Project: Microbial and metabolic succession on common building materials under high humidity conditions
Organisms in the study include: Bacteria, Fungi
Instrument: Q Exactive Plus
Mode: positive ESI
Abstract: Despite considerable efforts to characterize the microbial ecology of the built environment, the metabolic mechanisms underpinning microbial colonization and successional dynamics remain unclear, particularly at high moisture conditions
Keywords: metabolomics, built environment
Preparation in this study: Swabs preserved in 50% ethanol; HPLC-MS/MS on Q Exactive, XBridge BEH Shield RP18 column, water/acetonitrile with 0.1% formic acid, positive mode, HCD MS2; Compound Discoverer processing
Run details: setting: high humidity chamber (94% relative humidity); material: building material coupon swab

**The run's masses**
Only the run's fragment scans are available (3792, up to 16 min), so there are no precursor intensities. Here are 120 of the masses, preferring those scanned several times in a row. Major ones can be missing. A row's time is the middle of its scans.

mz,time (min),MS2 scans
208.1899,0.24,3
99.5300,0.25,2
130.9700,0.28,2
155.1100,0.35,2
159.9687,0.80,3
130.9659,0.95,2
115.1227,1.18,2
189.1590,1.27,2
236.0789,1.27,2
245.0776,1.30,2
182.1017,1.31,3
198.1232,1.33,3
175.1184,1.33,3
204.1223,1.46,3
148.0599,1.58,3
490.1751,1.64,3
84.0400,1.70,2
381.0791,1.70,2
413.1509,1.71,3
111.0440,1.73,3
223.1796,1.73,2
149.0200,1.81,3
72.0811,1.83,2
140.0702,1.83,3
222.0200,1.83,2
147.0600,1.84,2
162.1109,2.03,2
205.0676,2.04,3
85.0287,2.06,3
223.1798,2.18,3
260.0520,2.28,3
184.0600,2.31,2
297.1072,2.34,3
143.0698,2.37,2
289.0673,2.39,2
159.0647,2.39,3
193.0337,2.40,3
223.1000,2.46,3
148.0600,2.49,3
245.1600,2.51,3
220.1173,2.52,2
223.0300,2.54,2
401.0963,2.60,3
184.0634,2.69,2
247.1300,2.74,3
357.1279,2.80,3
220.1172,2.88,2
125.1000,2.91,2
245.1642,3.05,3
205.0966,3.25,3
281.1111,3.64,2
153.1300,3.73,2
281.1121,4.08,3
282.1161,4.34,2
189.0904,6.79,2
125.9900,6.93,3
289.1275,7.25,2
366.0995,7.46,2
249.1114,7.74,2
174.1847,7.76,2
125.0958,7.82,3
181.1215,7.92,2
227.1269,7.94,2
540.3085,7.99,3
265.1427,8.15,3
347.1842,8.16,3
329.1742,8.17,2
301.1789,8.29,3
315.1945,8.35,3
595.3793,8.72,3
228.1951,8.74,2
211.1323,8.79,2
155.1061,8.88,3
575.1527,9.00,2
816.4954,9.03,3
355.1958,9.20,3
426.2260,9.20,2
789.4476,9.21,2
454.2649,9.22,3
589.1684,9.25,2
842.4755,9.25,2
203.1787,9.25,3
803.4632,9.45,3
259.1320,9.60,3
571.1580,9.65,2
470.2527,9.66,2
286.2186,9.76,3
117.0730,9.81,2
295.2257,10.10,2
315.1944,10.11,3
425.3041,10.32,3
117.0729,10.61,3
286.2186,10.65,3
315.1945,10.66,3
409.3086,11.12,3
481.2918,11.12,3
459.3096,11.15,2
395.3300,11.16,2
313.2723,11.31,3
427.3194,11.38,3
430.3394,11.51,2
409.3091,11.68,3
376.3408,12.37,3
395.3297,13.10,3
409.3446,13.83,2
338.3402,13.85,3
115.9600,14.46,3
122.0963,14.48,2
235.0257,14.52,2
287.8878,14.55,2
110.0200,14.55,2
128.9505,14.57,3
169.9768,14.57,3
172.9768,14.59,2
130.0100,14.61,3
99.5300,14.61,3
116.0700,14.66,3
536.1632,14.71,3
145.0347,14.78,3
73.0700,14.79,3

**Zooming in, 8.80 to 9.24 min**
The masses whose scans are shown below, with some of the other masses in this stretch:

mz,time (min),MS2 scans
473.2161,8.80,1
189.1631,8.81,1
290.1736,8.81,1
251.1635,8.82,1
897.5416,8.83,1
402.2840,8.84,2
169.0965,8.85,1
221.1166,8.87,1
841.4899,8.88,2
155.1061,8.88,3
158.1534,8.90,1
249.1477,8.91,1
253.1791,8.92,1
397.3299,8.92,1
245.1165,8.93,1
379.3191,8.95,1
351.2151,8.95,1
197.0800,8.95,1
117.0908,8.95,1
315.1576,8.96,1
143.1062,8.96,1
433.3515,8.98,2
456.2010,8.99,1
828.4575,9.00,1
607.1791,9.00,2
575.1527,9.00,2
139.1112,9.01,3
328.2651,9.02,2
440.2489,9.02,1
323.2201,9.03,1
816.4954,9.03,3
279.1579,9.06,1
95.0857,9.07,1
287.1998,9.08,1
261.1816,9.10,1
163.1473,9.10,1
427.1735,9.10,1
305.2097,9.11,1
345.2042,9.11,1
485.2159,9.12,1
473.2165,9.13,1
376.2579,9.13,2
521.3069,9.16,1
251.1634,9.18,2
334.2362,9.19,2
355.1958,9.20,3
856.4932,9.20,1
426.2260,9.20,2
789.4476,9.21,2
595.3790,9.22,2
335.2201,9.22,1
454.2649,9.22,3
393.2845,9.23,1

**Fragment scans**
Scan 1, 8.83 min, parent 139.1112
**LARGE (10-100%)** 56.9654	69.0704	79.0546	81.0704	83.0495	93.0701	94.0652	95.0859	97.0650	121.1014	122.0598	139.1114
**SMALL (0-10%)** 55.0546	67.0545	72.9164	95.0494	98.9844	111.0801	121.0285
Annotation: Ion formula C9H15O+; adduct and structure open.
Annotated peaks: 55.0546 C4H7+; 67.0545 C5H7+; 69.0704 C5H9+; 79.0546 C6H7+; 81.0704 C6H9+; 83.0495 C5H7O+; 93.0701 C7H9+; 95.0494 C6H7O+; 95.0859 C7H11+; 97.0650 C6H9O+; 111.0801 C7H11O+; 121.1014 C9H13+; 139.1114 C9H15O+ precursor

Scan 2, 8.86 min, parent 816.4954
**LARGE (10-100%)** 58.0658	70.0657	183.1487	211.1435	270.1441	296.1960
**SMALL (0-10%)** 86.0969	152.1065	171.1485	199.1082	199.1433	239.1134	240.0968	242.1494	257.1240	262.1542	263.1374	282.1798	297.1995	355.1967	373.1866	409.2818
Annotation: Ion formula probably C40H66N9O9+.
Annotated peaks: 58.0658 C3H8N+; 70.0657 C4H8N+; 86.0969 C5H12N+; 152.1065 C9H14NO+; 171.1485 C9H19N2O+; 183.1487 C10H19N2O+; 199.1082 C9H15N2O3+; 199.1433 C10H19N2O2+; 211.1435 C11H19N2O2+; 242.1494 C11H20N3O3+; 262.1542 C14H20N3O2+; 270.1441 C12H20N3O4+; 296.1960 C15H26N3O3+

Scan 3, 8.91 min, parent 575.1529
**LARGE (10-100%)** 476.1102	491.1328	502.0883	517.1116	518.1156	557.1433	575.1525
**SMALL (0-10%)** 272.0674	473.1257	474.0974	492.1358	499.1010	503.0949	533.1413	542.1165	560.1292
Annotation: Ion C31H27O11+, likely [M+H]+ of C31H26O11; structure open.
Possible structures for C31H26O11 [M+H]+ (probability): COc1cc(OC)c2c(O)c3c(c(-c4c(O)cc5cc(O)c6c(=O)cc(C)oc6c5c4OC)c2c1)OC(C)(O)CC3=O, p=6%; Aurasperone F, COc1cc(OC)c2c(O)c3c(=O)cc(C)oc3c(-c3c(O)cc4cc5c(c(O)c4c3OC)C(=O)CC(C)(O)O5)c2c1, p=5%; none of these, p=89%
Annotated peaks: 476.1102 C26H20O9+•; 491.1328 C27H23O9+; 499.1010 C28H19O9+; 502.0883 C27H18O10+•; 503.0949 C27H19O10+; 517.1116 C28H21O10+; 557.1433 C31H25O10+; 575.1525 C31H27O11+ precursor

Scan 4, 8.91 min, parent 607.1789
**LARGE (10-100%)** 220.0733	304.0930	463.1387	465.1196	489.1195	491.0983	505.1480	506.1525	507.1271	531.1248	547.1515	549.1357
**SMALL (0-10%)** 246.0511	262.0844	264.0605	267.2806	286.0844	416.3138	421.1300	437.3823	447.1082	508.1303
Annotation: Ion formula C32H31O12+; adduct and structure open. Likely class: Naphthopyrans.
Annotated peaks: 220.0733 C12H12O4+•; 304.0930 C16H16O6+•; 447.1082 C25H19O8+; 463.1387 C26H23O8+; 465.1196 C25H21O9+; 489.1195 C27H21O9+; 491.0983 C26H19O10+; 505.1480 C28H25O9+; 507.1271 C27H23O10+

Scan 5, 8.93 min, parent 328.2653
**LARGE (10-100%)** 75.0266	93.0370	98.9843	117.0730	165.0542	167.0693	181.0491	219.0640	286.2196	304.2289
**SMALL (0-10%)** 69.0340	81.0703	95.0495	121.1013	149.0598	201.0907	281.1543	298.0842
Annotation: Mass differences fit C3H6 to 286.2196. Fragments with one fitting formula: 69.0340 C4H5O+.

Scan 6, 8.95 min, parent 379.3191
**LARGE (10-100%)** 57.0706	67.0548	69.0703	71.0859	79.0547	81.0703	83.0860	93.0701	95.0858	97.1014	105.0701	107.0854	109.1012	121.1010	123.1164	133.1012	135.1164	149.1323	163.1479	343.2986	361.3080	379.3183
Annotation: Ion formula C24H43O3+; adduct and structure open.
Annotated peaks: 57.0706 C4H9+; 67.0548 C5H7+; 69.0703 C5H9+; 71.0859 C5H11+; 79.0547 C6H7+; 81.0703 C6H9+; 83.0860 C6H11+; 93.0701 C7H9+; 95.0858 C7H11+; 97.1014 C7H13+; 105.0701 C8H9+; 107.0854 C8H11+; 109.1012 C8H13+; 121.1010 C9H13+; 123.1164 C9H15+; 133.1012 C10H13+; 135.1164 C10H15+; 149.1323 C11H17+; 163.1479 C12H19+; 343.2986 C24H39O+; 379.3183 C24H43O3+ precursor

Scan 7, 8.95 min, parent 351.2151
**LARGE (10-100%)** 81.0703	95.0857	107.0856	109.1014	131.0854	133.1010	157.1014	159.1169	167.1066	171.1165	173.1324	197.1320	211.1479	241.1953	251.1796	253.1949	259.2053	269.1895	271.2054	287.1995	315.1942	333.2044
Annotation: Ion C20H31O5+, likely [M+H]+ of C20H30O5; structure open.
Annotated peaks: 81.0703 C6H9+; 95.0857 C7H11+; 107.0856 C8H11+; 109.1014 C8H13+; 131.0854 C10H11+; 133.1010 C10H13+; 157.1014 C12H13+; 159.1169 C12H15+; 167.1066 C10H15O2+; 171.1165 C13H15+; 173.1324 C13H17+; 241.1953 C18H25+; 251.1796 C19H23+; 253.1949 C19H25+; 259.2053 C18H27O+; 269.1895 C19H25O+; 271.2054 C19H27O+; 287.1995 C19H27O2+; 315.1942 C20H27O3+; 333.2044 C20H29O4+

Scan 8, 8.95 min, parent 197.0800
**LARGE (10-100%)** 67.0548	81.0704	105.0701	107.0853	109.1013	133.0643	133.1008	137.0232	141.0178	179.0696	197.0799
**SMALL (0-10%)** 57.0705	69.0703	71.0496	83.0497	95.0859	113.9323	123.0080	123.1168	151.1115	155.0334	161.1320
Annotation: Ion C10H13O4+, likely [M+H]+ of C10H12O4; structure open.
Annotated peaks: 57.0705 C4H9+; 67.0548 C5H7+; 69.0703 C5H9+; 71.0496 C4H7O+; 81.0704 C6H9+; 83.0497 C5H7O+; 95.0859 C7H11+; 105.0701 C8H9+; 107.0853 C8H11+; 109.1013 C8H13+; 133.0643 C9H9O+; 137.0232 C7H5O3+; 141.0178 C6H5O4+; 155.0334 C7H7O4+; 179.0696 C10H11O3+; 197.0799 C10H13O4+ precursor

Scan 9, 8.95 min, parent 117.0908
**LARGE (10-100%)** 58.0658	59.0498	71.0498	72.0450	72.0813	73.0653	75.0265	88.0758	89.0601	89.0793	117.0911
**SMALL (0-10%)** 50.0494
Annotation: Ion formula probably C6H13O2+.
Annotated peaks: 59.0498 C3H7O+; 71.0498 C4H7O+; 73.0653 C4H9O+; 89.0601 C4H9O2+; 117.0911 C6H13O2+ precursor

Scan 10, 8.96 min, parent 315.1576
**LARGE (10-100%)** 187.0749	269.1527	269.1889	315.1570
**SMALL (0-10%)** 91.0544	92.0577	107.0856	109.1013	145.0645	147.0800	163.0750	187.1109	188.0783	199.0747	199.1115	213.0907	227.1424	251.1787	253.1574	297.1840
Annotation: Ion formula C19H23O4+; adduct and structure open.
Annotated peaks: 91.0544 C7H7+; 107.0856 C8H11+; 109.1013 C8H13+; 145.0645 C10H9O+; 147.0800 C10H11O+; 163.0750 C10H11O2+; 187.0749 C12H11O2+; 199.0747 C13H11O2+; 213.0907 C14H13O2+; 227.1424 C16H19O+; 269.1527 C18H21O2+; 315.1570 C19H23O4+ precursor

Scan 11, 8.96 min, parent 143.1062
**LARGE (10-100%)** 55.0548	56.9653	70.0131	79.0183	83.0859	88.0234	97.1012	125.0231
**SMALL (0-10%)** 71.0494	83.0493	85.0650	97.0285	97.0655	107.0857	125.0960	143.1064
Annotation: Ion C8H15O2+, likely [M+H]+ of C8H14O2; structure open. Much of the strong signal is not assigned to this ion.

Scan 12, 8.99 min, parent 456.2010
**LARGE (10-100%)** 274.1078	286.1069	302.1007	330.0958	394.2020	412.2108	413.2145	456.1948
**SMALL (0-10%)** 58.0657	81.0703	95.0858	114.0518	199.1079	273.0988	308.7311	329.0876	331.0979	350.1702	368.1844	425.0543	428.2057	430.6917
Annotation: Ion C25H30NO7+, likely [M+H]+ of C25H29NO7; structure open.
Possible structures for C25H29NO7 [M+H]+ (probability): CCCCCCCC(=O)C1=C2C=C3C=C(C=CC(=O)O)N(CCO)C=C3C(=O)C2(C)OC1=O (in silico), p=13%; none of these, p=87%
Annotated peaks: 58.0657 C3H8N+; 81.0703 C6H9+; 95.0858 C7H11+; 274.1078 C15H16NO4+; 286.1069 C16H16NO4+; 330.0958 C17H16NO6+; 368.1844 C22H26NO4+; 394.2020 C24H28NO4+; 412.2108 C24H30NO5+; 428.2057 C24H30NO6+

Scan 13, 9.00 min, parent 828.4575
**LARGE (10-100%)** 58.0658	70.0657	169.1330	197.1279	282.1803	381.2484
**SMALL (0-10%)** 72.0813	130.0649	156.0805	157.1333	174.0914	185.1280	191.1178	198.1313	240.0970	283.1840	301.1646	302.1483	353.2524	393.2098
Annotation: Fragments with one fitting formula: 157.1333 C8H17N2O+, 70.0657 C4H8N+.

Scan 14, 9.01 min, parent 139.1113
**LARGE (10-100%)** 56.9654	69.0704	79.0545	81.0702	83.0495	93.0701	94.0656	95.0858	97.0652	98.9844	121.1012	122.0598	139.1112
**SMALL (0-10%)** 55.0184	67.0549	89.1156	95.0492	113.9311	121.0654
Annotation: Ion formula C9H15O+; adduct and structure open.
Annotated peaks: 55.0184 C3H3O+; 67.0549 C5H7+; 69.0704 C5H9+; 79.0545 C6H7+; 81.0702 C6H9+; 83.0495 C5H7O+; 93.0701 C7H9+; 95.0492 C6H7O+; 95.0858 C7H11+; 97.0652 C6H9O+; 121.1012 C9H13+; 139.1112 C9H15O+ precursor

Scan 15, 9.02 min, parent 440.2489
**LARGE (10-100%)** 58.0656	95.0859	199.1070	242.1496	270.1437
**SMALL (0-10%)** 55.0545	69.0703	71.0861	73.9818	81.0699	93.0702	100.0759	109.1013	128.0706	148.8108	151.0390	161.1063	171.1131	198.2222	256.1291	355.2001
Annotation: Ion formula probably C20H34N5O6+.
Annotated peaks: 58.0656 C3H8N+; 69.0703 C5H9+; 71.0861 C5H11+; 81.0699 C6H9+; 93.0702 C7H9+; 95.0859 C7H11+; 100.0759 C5H10NO+; 109.1013 C8H13+; 128.0706 C6H10NO2+; 151.0390 C8H7O3+; 161.1063 C10H13N2+; 171.1131 C8H15N2O2+; 198.2222 C13H28N+; 199.1070 C9H15N2O3+; 242.1496 C11H20N3O3+; 256.1291 C11H18N3O4+; 270.1437 C12H20N3O4+

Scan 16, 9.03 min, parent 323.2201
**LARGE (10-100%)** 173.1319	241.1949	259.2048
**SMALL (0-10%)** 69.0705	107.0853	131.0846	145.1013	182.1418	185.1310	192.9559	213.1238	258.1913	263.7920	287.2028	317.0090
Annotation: Ion C19H31O4+, likely [M+H]+ of C19H30O4; structure open.
Annotated peaks: 69.0705 C5H9+; 107.0853 C8H11+; 131.0846 C10H11+; 145.1013 C11H13+; 173.1319 C13H17+; 241.1949 C18H25+; 259.2048 C18H27O+

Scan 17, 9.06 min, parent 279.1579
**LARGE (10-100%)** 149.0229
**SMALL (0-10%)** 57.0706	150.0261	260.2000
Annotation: [M+H]+ of C16H22O4; a weak lead is Dibutyl phthalate, CCCCOC(=O)c1ccccc1C(=O)OCCCC or something close to it. Likely class: Benzene and substituted derivatives.
Annotated peaks: 57.0706 C4H9+; 149.0229 C8H5O3+

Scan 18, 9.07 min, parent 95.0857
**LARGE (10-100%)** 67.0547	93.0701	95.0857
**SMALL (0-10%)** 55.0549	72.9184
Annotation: Ion formula C7H11+; adduct and structure open.
Annotated peaks: 55.0549 C4H7+; 67.0547 C5H7+; 95.0857 C7H11+ precursor

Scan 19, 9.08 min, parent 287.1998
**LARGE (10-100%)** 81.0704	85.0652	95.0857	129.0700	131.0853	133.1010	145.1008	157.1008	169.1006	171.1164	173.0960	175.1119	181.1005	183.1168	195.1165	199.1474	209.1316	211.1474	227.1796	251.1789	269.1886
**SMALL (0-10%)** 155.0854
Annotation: Ion C19H27O2+, likely [M+H]+ of C19H26O2; structure open.
Annotated peaks: 81.0704 C6H9+; 85.0652 C5H9O+; 95.0857 C7H11+; 129.0700 C10H9+; 131.0853 C10H11+; 133.1010 C10H13+; 145.1008 C11H13+; 155.0854 C12H11+; 157.1008 C12H13+; 169.1006 C13H13+; 171.1164 C13H15+; 173.0960 C12H13O+; 175.1119 C12H15O+; 183.1168 C14H15+; 199.1474 C15H19+; 209.1316 C16H17+; 211.1474 C16H19+; 227.1796 C17H23+; 251.1789 C19H23+

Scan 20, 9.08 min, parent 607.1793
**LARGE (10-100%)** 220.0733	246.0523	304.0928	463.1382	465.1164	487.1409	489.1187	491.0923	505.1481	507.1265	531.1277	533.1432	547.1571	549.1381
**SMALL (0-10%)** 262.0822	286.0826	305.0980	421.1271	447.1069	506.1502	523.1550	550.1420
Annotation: Ion formula C32H31O12+; adduct and structure open.
Annotated peaks: 220.0733 C12H12O4+•; 246.0523 C13H10O5+•; 304.0928 C16H16O6+•; 421.1271 C24H21O7+; 447.1069 C25H19O8+; 463.1382 C26H23O8+; 465.1164 C25H21O9+; 489.1187 C27H21O9+; 505.1481 C28H25O9+; 507.1265 C27H23O10+; 531.1277 C29H23O10+; 533.1432 C29H25O10+; 547.1571 C30H27O10+; 549.1381 C29H25O11+

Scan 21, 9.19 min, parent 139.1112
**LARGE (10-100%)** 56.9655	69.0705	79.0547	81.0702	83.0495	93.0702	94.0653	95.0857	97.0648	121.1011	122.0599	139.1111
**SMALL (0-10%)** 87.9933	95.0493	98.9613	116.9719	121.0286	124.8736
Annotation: Ion formula C9H15O+; adduct and structure open.
Annotated peaks: 69.0705 C5H9+; 79.0547 C6H7+; 81.0702 C6H9+; 83.0495 C5H7O+; 93.0702 C7H9+; 95.0493 C6H7O+; 95.0857 C7H11+; 97.0648 C6H9O+; 121.1011 C9H13+; 139.1111 C9H15O+ precursor

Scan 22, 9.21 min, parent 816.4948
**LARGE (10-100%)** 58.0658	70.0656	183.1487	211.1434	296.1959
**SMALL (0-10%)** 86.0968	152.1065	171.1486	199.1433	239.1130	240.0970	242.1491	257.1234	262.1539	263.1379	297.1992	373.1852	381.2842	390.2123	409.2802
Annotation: Ion formula probably C40H66N9O9+.
Annotated peaks: 58.0658 C3H8N+; 70.0656 C4H8N+; 86.0968 C5H12N+; 152.1065 C9H14NO+; 171.1486 C9H19N2O+; 183.1487 C10H19N2O+; 199.1433 C10H19N2O2+; 211.1434 C11H19N2O2+; 262.1539 C14H20N3O2+; 263.1379 C14H19N2O3+; 296.1959 C15H26N3O3+

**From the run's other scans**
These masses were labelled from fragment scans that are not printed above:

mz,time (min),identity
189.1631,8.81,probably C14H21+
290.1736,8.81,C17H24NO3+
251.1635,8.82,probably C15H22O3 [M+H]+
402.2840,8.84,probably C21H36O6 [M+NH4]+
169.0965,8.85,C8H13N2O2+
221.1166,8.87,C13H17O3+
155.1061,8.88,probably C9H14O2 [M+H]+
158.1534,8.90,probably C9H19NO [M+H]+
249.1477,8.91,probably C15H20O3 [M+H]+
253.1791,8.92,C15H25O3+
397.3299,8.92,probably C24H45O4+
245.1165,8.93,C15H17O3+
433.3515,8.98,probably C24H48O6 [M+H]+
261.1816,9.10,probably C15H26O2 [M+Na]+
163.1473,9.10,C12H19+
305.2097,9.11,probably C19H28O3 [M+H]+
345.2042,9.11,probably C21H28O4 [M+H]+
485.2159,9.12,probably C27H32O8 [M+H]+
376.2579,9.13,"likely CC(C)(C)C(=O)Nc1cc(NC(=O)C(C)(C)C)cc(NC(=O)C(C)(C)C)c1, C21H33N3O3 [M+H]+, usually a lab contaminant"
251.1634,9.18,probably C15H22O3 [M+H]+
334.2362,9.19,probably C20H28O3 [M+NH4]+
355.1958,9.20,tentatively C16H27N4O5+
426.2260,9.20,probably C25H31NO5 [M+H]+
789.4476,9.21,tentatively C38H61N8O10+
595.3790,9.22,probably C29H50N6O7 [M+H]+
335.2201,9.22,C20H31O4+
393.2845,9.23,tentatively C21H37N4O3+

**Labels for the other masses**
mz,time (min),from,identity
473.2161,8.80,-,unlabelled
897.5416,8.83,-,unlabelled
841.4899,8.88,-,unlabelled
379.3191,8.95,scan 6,C24H43O3+
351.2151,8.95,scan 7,probably C20H30O5 [M+H]+
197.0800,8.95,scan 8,probably C10H12O4 [M+H]+
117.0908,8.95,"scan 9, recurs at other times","tentatively C6H13O2+ (perhaps background, or a peak's tail)"
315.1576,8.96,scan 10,C19H23O4+
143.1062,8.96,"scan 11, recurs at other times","probably C8H14O2 [M+H]+ (the spectrum may be mixed) (perhaps background, or a peak's tail)"
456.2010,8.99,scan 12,probably C25H29NO7 [M+H]+
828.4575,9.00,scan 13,unlabelled
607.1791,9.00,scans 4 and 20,C32H31O12+
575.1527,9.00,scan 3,probably C31H26O11 [M+H]+
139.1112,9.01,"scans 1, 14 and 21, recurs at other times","C9H15O+ (perhaps background, or a peak's tail)"
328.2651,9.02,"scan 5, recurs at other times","unlabelled (perhaps background, or a peak's tail)"
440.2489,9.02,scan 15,tentatively C20H34N5O6+
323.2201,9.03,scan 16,probably C19H30O4 [M+H]+
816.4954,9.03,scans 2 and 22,tentatively C40H66N9O9+
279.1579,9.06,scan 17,"tentatively Dibutyl phthalate or an isomer, C16H22O4 [M+H]+, usually a lab contaminant"
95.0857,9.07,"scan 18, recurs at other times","C7H11+ (perhaps background, or a peak's tail)"
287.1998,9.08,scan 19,probably C19H26O2 [M+H]+
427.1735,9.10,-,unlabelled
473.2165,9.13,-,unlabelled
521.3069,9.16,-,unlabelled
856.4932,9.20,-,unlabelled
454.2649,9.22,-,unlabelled